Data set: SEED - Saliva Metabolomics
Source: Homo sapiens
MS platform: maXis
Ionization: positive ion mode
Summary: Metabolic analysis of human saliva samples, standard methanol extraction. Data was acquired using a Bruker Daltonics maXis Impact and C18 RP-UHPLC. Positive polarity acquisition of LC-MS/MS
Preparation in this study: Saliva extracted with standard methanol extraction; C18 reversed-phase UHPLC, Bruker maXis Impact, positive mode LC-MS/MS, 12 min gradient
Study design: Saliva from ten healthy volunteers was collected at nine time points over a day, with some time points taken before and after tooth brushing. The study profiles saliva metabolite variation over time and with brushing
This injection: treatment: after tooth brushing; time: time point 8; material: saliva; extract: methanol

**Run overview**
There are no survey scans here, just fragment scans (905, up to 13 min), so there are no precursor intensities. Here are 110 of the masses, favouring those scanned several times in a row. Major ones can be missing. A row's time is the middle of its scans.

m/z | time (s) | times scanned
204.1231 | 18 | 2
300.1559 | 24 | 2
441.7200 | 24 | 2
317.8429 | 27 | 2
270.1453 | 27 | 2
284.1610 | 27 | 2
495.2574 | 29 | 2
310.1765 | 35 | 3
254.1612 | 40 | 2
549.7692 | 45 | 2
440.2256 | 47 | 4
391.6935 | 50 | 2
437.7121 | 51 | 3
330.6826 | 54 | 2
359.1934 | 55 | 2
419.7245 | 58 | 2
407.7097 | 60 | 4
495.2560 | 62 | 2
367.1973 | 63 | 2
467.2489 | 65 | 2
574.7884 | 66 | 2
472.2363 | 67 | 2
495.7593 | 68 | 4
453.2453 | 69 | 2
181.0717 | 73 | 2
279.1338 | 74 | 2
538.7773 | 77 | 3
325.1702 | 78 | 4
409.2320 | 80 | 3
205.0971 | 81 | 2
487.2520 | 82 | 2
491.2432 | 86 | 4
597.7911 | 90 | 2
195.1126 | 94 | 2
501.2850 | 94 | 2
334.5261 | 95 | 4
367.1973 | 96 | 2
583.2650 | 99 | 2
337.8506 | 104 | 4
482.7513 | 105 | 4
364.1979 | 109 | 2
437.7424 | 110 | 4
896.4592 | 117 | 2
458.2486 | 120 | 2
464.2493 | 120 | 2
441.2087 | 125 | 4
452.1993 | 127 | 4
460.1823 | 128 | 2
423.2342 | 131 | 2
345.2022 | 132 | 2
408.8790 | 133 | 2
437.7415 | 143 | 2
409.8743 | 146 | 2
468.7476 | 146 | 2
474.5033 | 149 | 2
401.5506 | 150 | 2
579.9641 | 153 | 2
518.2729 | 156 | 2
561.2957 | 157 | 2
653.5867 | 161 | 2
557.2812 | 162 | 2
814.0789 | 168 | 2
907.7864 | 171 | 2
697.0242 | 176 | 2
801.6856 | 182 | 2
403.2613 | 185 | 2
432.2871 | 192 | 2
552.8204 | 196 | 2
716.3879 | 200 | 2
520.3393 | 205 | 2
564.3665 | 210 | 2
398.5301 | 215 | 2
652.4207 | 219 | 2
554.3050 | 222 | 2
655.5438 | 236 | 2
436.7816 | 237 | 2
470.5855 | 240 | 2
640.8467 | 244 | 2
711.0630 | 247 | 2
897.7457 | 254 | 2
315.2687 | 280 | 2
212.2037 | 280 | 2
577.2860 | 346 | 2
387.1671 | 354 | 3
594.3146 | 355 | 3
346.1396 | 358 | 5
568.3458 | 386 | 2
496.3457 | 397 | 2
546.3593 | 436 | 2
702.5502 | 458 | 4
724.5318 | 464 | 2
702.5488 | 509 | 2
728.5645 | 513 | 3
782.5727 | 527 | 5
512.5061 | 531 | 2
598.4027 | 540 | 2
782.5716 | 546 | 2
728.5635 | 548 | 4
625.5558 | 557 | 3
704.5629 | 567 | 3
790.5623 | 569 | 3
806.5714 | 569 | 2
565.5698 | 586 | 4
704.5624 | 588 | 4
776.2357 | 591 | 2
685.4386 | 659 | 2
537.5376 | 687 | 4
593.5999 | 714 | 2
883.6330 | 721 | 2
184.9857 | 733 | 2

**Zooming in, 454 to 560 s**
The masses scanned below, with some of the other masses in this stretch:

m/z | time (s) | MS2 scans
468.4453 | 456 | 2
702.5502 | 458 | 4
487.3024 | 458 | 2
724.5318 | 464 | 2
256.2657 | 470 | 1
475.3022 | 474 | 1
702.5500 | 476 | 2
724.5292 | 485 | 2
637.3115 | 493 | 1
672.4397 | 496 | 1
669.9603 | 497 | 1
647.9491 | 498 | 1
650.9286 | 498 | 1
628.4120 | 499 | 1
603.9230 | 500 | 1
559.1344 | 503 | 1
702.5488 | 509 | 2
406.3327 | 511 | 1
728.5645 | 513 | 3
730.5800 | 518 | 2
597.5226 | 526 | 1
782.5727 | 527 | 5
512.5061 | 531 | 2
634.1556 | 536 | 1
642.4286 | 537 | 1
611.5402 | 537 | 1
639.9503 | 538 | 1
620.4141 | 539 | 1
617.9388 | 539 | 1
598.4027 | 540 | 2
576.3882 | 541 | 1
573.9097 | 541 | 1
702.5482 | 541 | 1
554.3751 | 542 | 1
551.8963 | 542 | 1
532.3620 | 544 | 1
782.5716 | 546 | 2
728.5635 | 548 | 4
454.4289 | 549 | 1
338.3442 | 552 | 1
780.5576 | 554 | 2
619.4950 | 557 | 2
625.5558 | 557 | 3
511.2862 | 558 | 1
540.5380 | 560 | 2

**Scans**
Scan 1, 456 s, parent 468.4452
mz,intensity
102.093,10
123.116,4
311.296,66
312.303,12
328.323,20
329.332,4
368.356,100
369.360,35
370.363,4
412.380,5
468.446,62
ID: [M+H]+ of C29H57NO3; a weak lead is CCCCCCCCCCCCCCCCCC(=O)OCCN1C(C)(C)CC(O)CC1(C)C or something close to it. (p = 0.68).
Peak formulas, by exact mass:
  468.446 C29H58NO3+ precursor
  412.380 C25H50NO3+ (C4H8 lost)
  368.356 C23H46NO2+ (C6H12O lost)
  328.323 C20H42NO2+ (C9H16O lost)
  311.296 C20H39O2+ (C9H19NO lost)
  102.093 C5H12NO+

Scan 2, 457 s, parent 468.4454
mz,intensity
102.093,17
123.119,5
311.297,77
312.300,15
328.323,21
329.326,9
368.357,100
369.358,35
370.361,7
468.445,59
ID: [M+H]+ of C29H57NO3; a weak lead is CCCCCCCCCCCCCCCCCC(=O)OCCN1C(C)(C)CC(O)CC1(C)C or something close to it. (p = 0.68).
Peak formulas, by exact mass:
  468.445 C29H58NO3+ precursor
  368.357 C23H46NO2+ (C6H12O lost)
  328.323 C20H42NO2+ (C9H16O lost)
  311.297 C20H39O2+ (C9H19NO lost)
  123.119 C9H15+
  102.093 C5H12NO+

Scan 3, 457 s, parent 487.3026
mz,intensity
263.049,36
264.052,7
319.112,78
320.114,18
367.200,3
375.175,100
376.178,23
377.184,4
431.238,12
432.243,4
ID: Tentatively CC(C)(C)c1cc2c(c(C(C)(C)C)c1)OP(=O)(O)Oc1c(cc(C(C)(C)C)cc1C(C)(C)C)C2 (C29H43O4P, [M+H]+). (p = 0.58). Likely class: Organic phosphoric acids and derivatives.
Peak formulas, by exact mass:
  431.238 C25H36O4P+ (C4H8 lost)
  375.175 C21H28O4P+ (C8H16 lost)
  319.112 C17H20O4P+ (C12H24 lost)
Possible structures for C29H43O4P [M+H]+ (probability):
  CC(C)(C)c1cc2c(c(C(C)(C)C)c1)OP(=O)(O)Oc1c(cc(C(C)(C)C)cc1C(C)(C)C)C2: 0.58
  other: 0.42

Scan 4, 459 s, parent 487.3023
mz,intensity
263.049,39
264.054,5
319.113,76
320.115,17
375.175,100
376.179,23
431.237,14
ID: Tentatively CC(C)(C)c1cc2c(c(C(C)(C)C)c1)OP(=O)(O)Oc1c(cc(C(C)(C)C)cc1C(C)(C)C)C2 (C29H43O4P, [M+H]+). (p = 0.58). Likely class: Organic phosphoric acids and derivatives.
Peak formulas, by exact mass:
  431.237 C25H36O4P+ (C4H8 lost)
  375.175 C21H28O4P+ (C8H16 lost)
  319.113 C17H20O4P+ (C12H24 lost)
Possible structures for C29H43O4P [M+H]+ (probability):
  CC(C)(C)c1cc2c(c(C(C)(C)C)c1)OP(=O)(O)Oc1c(cc(C(C)(C)C)cc1C(C)(C)C)C2: 0.58
  other: 0.42

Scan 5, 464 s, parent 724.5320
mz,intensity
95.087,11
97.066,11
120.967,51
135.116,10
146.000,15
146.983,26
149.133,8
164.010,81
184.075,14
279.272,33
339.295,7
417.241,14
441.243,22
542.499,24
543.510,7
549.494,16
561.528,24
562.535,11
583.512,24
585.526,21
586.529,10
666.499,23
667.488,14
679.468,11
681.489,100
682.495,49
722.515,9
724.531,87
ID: Tentative composition C39H76NNaO7P+. This ion alone may not settle the call. (p = 0.60).
Peak formulas, by exact mass:
  724.531 C39H76NNaO7P+ precursor
  681.489 C37H71NaO7P+ (C2H5N lost)
  679.468 C37H69NaO7P+ (C2H7N lost)
  585.526 C37H70NaO3+ (C2H6NO4P lost)
  583.512 C37H68NaO3+ (C2H8NO4P lost)
  441.243 C21H39NaO6P+
  149.133 C11H17+
  146.000 C4H5NO3P+
  120.967 C2H2O4P+
  97.066 C6H9O+
  95.087 C7H11+

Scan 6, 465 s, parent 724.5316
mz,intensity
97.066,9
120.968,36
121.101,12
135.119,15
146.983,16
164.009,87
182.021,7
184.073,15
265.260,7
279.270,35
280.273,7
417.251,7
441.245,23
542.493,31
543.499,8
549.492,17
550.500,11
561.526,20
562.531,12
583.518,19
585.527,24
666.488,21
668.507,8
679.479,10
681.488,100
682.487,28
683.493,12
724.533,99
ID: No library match. No formula scored well. Neutral losses: C3H6 to 682.487, C2H8NO4P to 583.518.

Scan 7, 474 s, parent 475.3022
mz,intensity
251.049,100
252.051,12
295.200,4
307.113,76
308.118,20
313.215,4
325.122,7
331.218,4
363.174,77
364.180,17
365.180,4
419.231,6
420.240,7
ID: Ion C28H44O4P+, likely [M+H]+ of C28H43O4P; structure open.

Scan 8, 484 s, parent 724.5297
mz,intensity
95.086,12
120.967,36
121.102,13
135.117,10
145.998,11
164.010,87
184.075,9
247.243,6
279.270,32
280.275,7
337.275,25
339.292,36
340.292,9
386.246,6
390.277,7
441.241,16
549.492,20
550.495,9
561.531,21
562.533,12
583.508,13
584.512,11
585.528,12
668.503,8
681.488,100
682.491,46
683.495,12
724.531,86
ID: Tentative composition C39H76NNaO7P+. (p = 0.84). Likely class: Glycerophospholipids. A better scan would help confirm this.
Peak formulas, by exact mass:
  724.531 C39H76NNaO7P+ precursor
  681.488 C37H71NaO7P+ (C2H5N lost)
  585.528 C37H70NaO3+ (C2H6NO4P lost)
  583.508 C37H68NaO3+ (C2H8NO4P lost)
  561.531 C34H74O3P+ (C5H2NNaO4 lost)
  441.241 C21H39NaO6P+
  279.270 C19H35O+
  247.243 C18H31+
  135.117 C10H15+
  121.102 C9H13+
  120.967 C2H2O4P+
  95.086 C7H11+

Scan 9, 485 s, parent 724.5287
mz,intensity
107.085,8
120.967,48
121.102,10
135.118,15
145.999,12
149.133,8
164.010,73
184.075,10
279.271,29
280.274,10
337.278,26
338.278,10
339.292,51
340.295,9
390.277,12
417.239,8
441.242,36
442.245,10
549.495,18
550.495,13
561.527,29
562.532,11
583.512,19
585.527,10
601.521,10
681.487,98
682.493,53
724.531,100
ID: Tentative composition C39H76NNaO7P+. (p = 0.69). Likely class: Glycerophospholipids.
Peak formulas, by exact mass:
  724.531 C39H76NNaO7P+ precursor
  681.487 C37H71NaO7P+ (C2H5N lost)
  601.521 C37H70NaO4+ (C2H6NO3P lost)
  585.527 C37H70NaO3+ (C2H6NO4P lost)
  583.512 C37H68NaO3+ (C2H8NO4P lost)
  441.242 C21H39NaO6P+
  279.271 C19H35O+
  149.133 C11H17+
  135.118 C10H15+
  121.102 C9H13+
  120.967 C2H2O4P+
  107.085 C8H11+

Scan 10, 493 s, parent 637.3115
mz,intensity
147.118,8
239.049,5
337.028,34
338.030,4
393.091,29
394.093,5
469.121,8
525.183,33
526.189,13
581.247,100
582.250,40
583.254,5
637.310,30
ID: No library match. Tentative formulas, best first: C29H49O15+ 0.17. Neutral losses: C4H8 to 581.247.

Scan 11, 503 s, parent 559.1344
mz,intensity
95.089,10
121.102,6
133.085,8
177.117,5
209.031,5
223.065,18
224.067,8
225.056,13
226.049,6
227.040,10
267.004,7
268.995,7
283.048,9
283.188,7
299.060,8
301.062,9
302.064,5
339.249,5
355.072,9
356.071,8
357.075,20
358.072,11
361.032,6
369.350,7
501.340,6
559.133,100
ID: Reads as siloxane background ion. A better scan would help confirm this. (p = 0.93)

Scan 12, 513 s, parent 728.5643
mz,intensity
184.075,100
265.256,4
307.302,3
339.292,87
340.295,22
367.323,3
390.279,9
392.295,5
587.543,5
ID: Lipid PE O-36:3 (C41H78NO7P, [M+H]+); chains and positions are not fixed. (p = 0.93).
Peak formulas, by exact mass:
  587.543 C39H71O3+ (C2H8NO4P lost)
  265.256 C18H33O+

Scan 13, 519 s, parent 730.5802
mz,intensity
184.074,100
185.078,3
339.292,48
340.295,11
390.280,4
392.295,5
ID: Tentative composition C41H81NO7P+.

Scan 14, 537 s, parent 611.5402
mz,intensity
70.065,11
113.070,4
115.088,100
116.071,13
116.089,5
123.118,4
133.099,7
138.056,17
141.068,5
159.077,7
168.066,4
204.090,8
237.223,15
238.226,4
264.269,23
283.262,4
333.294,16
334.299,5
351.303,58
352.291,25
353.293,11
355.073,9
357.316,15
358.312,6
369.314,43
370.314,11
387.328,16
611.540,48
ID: Ion C36H71N2O5+, likely [M+H]+ of C36H70N2O5; structure open. (p = 0.85). Likely class: Carboxylic acids and derivatives. A better scan would help confirm this.
Peak formulas, by exact mass:
  611.540 C36H71N2O5+ precursor
  369.314 C21H41N2O3+
  351.303 C21H39N2O2+
  333.294 C21H37N2O+
  283.262 C18H35O2+
  264.269 C18H34N+
  237.223 C16H29O+
  168.066 C8H10NO3+
  159.077 C6H11N2O3+
  141.068 C11H9+
  138.056 C7H8NO2+
  133.099 C5H13N2O2+
  116.071 C5H10NO2+
  115.088 C5H11N2O+
  113.070 C5H9N2O+
  70.065 C4H8N+
Possible structures for C36H70N2O5 [M+H]+ (probability):
  CCCCCCCCCCCCCC(CC(=O)NC(CCCN)C(=O)O)OC(=O)CCCCCCCCCCCC(C)C (in silico): 0.07
  CCCCCCCCCCCCCCC(=O)OC(CCCCCCCCCCCCC)CC(=O)NC(CCCN)C(=O)O (in silico): 0.03
  other: 0.90

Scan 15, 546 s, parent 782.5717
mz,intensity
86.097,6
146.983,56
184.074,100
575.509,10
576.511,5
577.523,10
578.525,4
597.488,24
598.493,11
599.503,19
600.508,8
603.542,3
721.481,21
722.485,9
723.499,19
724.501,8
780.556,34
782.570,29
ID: Tentative composition C42H82NNaO8P+. (p = 0.86). Likely class: Glycerophospholipids.
Peak formulas, by exact mass:
  782.570 C42H82NNaO8P+ precursor
  723.499 C39H73NaO8P+ (C3H9N lost)
  575.509 C37H67O4+
  86.097 C5H12N+

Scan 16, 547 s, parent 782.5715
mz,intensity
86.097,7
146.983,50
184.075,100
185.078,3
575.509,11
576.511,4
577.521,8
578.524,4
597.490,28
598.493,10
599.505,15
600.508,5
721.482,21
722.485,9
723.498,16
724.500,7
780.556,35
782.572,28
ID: Tentative composition C42H82NNaO8P+. (p = 0.86).
Peak formulas, by exact mass:
  782.572 C42H82NNaO8P+ precursor
  723.498 C39H73NaO8P+ (C3H9N lost)
  575.509 C37H67O4+
  86.097 C5H12N+

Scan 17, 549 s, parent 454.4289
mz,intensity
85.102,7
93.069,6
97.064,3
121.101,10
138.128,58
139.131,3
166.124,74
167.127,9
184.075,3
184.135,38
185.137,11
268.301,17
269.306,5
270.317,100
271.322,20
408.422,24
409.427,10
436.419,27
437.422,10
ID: [M+H]+ of C28H55NO3; a weak lead is 10-(octadecylamino)-10-oxodecanoic acid, CCCCCCCCCCCCCCCCCCNC(=O)CCCCCCCCC(=O)O or something close to it. (p = 0.69). Likely class: Fatty Acyls.
Peak formulas, by exact mass:
  436.419 C28H54NO2+ (H2O lost)
  408.422 C27H54NO+ (CH2O2 lost)
  270.317 C18H40N+ (C10H16O3 lost)
  268.301 C18H38N+ (C10H18O3 lost)
  184.135 C10H18NO2+
  166.124 C10H16NO+
  138.128 C9H16N+
  121.101 C9H13+
  93.069 C7H9+
  85.102 C6H13+

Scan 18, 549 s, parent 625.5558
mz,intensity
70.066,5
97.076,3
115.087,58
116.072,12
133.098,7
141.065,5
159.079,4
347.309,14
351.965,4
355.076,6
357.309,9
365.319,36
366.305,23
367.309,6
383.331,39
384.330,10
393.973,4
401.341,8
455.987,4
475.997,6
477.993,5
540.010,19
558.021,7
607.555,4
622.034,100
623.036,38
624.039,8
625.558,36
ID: Ion formula C37H73N2O5+; adduct and structure open. Some main peaks are unassigned, so the spectrum may be mixed.

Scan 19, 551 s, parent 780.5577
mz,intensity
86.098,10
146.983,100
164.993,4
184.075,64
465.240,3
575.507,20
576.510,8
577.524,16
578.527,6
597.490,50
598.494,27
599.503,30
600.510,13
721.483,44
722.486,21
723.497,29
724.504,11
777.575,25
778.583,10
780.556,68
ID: Tentatively the lipid PC 36:5 (C44H78NO8P, [M+H]+). (p = 0.57).
Peak formulas, by exact mass:
  780.556 C44H79NO8P+ precursor
  723.497 C41H72O8P+ (C3H7N lost)
  721.483 C41H70O8P+ (C3H9N lost)
  599.503 C39H67O4+ (C5H12NO4P lost)
  577.524 C37H69O4+
  575.507 C37H67O4+
  146.983 C4H4O4P+
  86.098 C5H12N+

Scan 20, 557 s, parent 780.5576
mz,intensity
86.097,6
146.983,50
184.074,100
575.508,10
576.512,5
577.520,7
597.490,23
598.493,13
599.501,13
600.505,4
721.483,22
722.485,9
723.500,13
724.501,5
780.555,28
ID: Tentative composition C42H80NNaO8P+. (p = 0.62). Likely class: Glycerophospholipids.
Peak formulas, by exact mass:
  780.555 C42H80NNaO8P+ precursor
  723.500 C39H73NaO8P+ (C3H7N lost)
  721.483 C39H71NaO8P+ (C3H9N lost)
  575.508 C37H67O4+
  86.097 C5H12N+

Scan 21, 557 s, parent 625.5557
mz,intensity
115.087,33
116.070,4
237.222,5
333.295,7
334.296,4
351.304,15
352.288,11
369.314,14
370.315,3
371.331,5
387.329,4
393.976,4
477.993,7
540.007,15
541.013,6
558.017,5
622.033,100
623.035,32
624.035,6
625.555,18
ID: Ion formula C37H73N2O5+; adduct and structure open. Some main peaks are unassigned, so the spectrum may be mixed.

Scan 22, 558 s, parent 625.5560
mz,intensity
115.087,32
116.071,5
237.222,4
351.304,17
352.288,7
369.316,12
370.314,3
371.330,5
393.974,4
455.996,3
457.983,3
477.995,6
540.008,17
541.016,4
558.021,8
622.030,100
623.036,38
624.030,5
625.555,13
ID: Ion formula C37H73N2O5+; adduct and structure open. Some main peaks are unassigned, so the spectrum may be mixed.

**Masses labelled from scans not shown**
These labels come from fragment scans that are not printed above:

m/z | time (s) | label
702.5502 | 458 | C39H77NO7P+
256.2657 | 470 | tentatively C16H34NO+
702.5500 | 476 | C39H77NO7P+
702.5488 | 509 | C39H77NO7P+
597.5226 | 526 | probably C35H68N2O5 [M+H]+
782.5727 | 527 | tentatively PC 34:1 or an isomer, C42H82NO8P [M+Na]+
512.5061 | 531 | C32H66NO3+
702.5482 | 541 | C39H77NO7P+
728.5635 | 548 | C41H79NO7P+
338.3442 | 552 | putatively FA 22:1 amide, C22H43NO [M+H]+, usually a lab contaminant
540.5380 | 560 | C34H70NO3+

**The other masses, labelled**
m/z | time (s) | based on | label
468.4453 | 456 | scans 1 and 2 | tentatively CCCCCCCCCCCCCCCCCC(=O)OCCN1C(C)(C)CC(O)CC1(C)C or an isomer, C29H57NO3 [M+H]+, usually a lab contaminant
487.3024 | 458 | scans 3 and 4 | tentatively CC(C)(C)c1cc2c(c(C(C)(C)C)c1)OP(=O)(O)Oc1c(cc(C(C)(C)C)cc1C(C)(C)C)C2, C29H43O4P [M+H]+, usually a lab contaminant
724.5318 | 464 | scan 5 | tentatively C39H76NNaO7P+
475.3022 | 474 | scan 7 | probably C28H43O4P [M+H]+
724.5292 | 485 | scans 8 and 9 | tentatively C39H76NNaO7P+
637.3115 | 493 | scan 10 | unlabelled
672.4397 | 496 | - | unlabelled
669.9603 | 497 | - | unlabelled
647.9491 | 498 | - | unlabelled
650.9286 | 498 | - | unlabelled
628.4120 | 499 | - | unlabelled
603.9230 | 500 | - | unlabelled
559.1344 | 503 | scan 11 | probably a siloxane background ion
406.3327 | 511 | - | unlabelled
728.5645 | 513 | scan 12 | PE O-36:3, C41H78NO7P [M+H]+
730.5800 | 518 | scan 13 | tentatively C41H81NO7P+
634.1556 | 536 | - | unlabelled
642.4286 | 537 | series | likely a PEG-type polymer or detergent, one of a series 44.026 Da apart in neutral mass
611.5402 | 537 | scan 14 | probably C36H70N2O5 [M+H]+
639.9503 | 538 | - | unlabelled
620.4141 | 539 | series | likely a PEG-type polymer or detergent, one of a series 44.026 Da apart in neutral mass
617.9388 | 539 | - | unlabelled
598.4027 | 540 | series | likely a PEG-type polymer or detergent, one of a series 44.026 Da apart in neutral mass
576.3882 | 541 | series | likely a PEG-type polymer or detergent, one of a series 44.026 Da apart in neutral mass
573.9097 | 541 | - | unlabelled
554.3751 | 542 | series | likely a PEG-type polymer or detergent, one of a series 44.026 Da apart in neutral mass
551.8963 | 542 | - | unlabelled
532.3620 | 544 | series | likely a PEG-type polymer or detergent, one of a series 44.026 Da apart in neutral mass
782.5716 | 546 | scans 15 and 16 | tentatively C42H82NNaO8P+
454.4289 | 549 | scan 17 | tentatively 10-(octadecylamino)-10-oxodecanoic acid or an isomer, C28H55NO3 [M+H]+, usually a lab contaminant
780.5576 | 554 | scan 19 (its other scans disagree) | tentatively PC 36:5, C44H78NO8P [M+H]+
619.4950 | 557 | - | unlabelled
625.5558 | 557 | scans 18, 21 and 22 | probably C37H73N2O5+ (the spectrum may be mixed)
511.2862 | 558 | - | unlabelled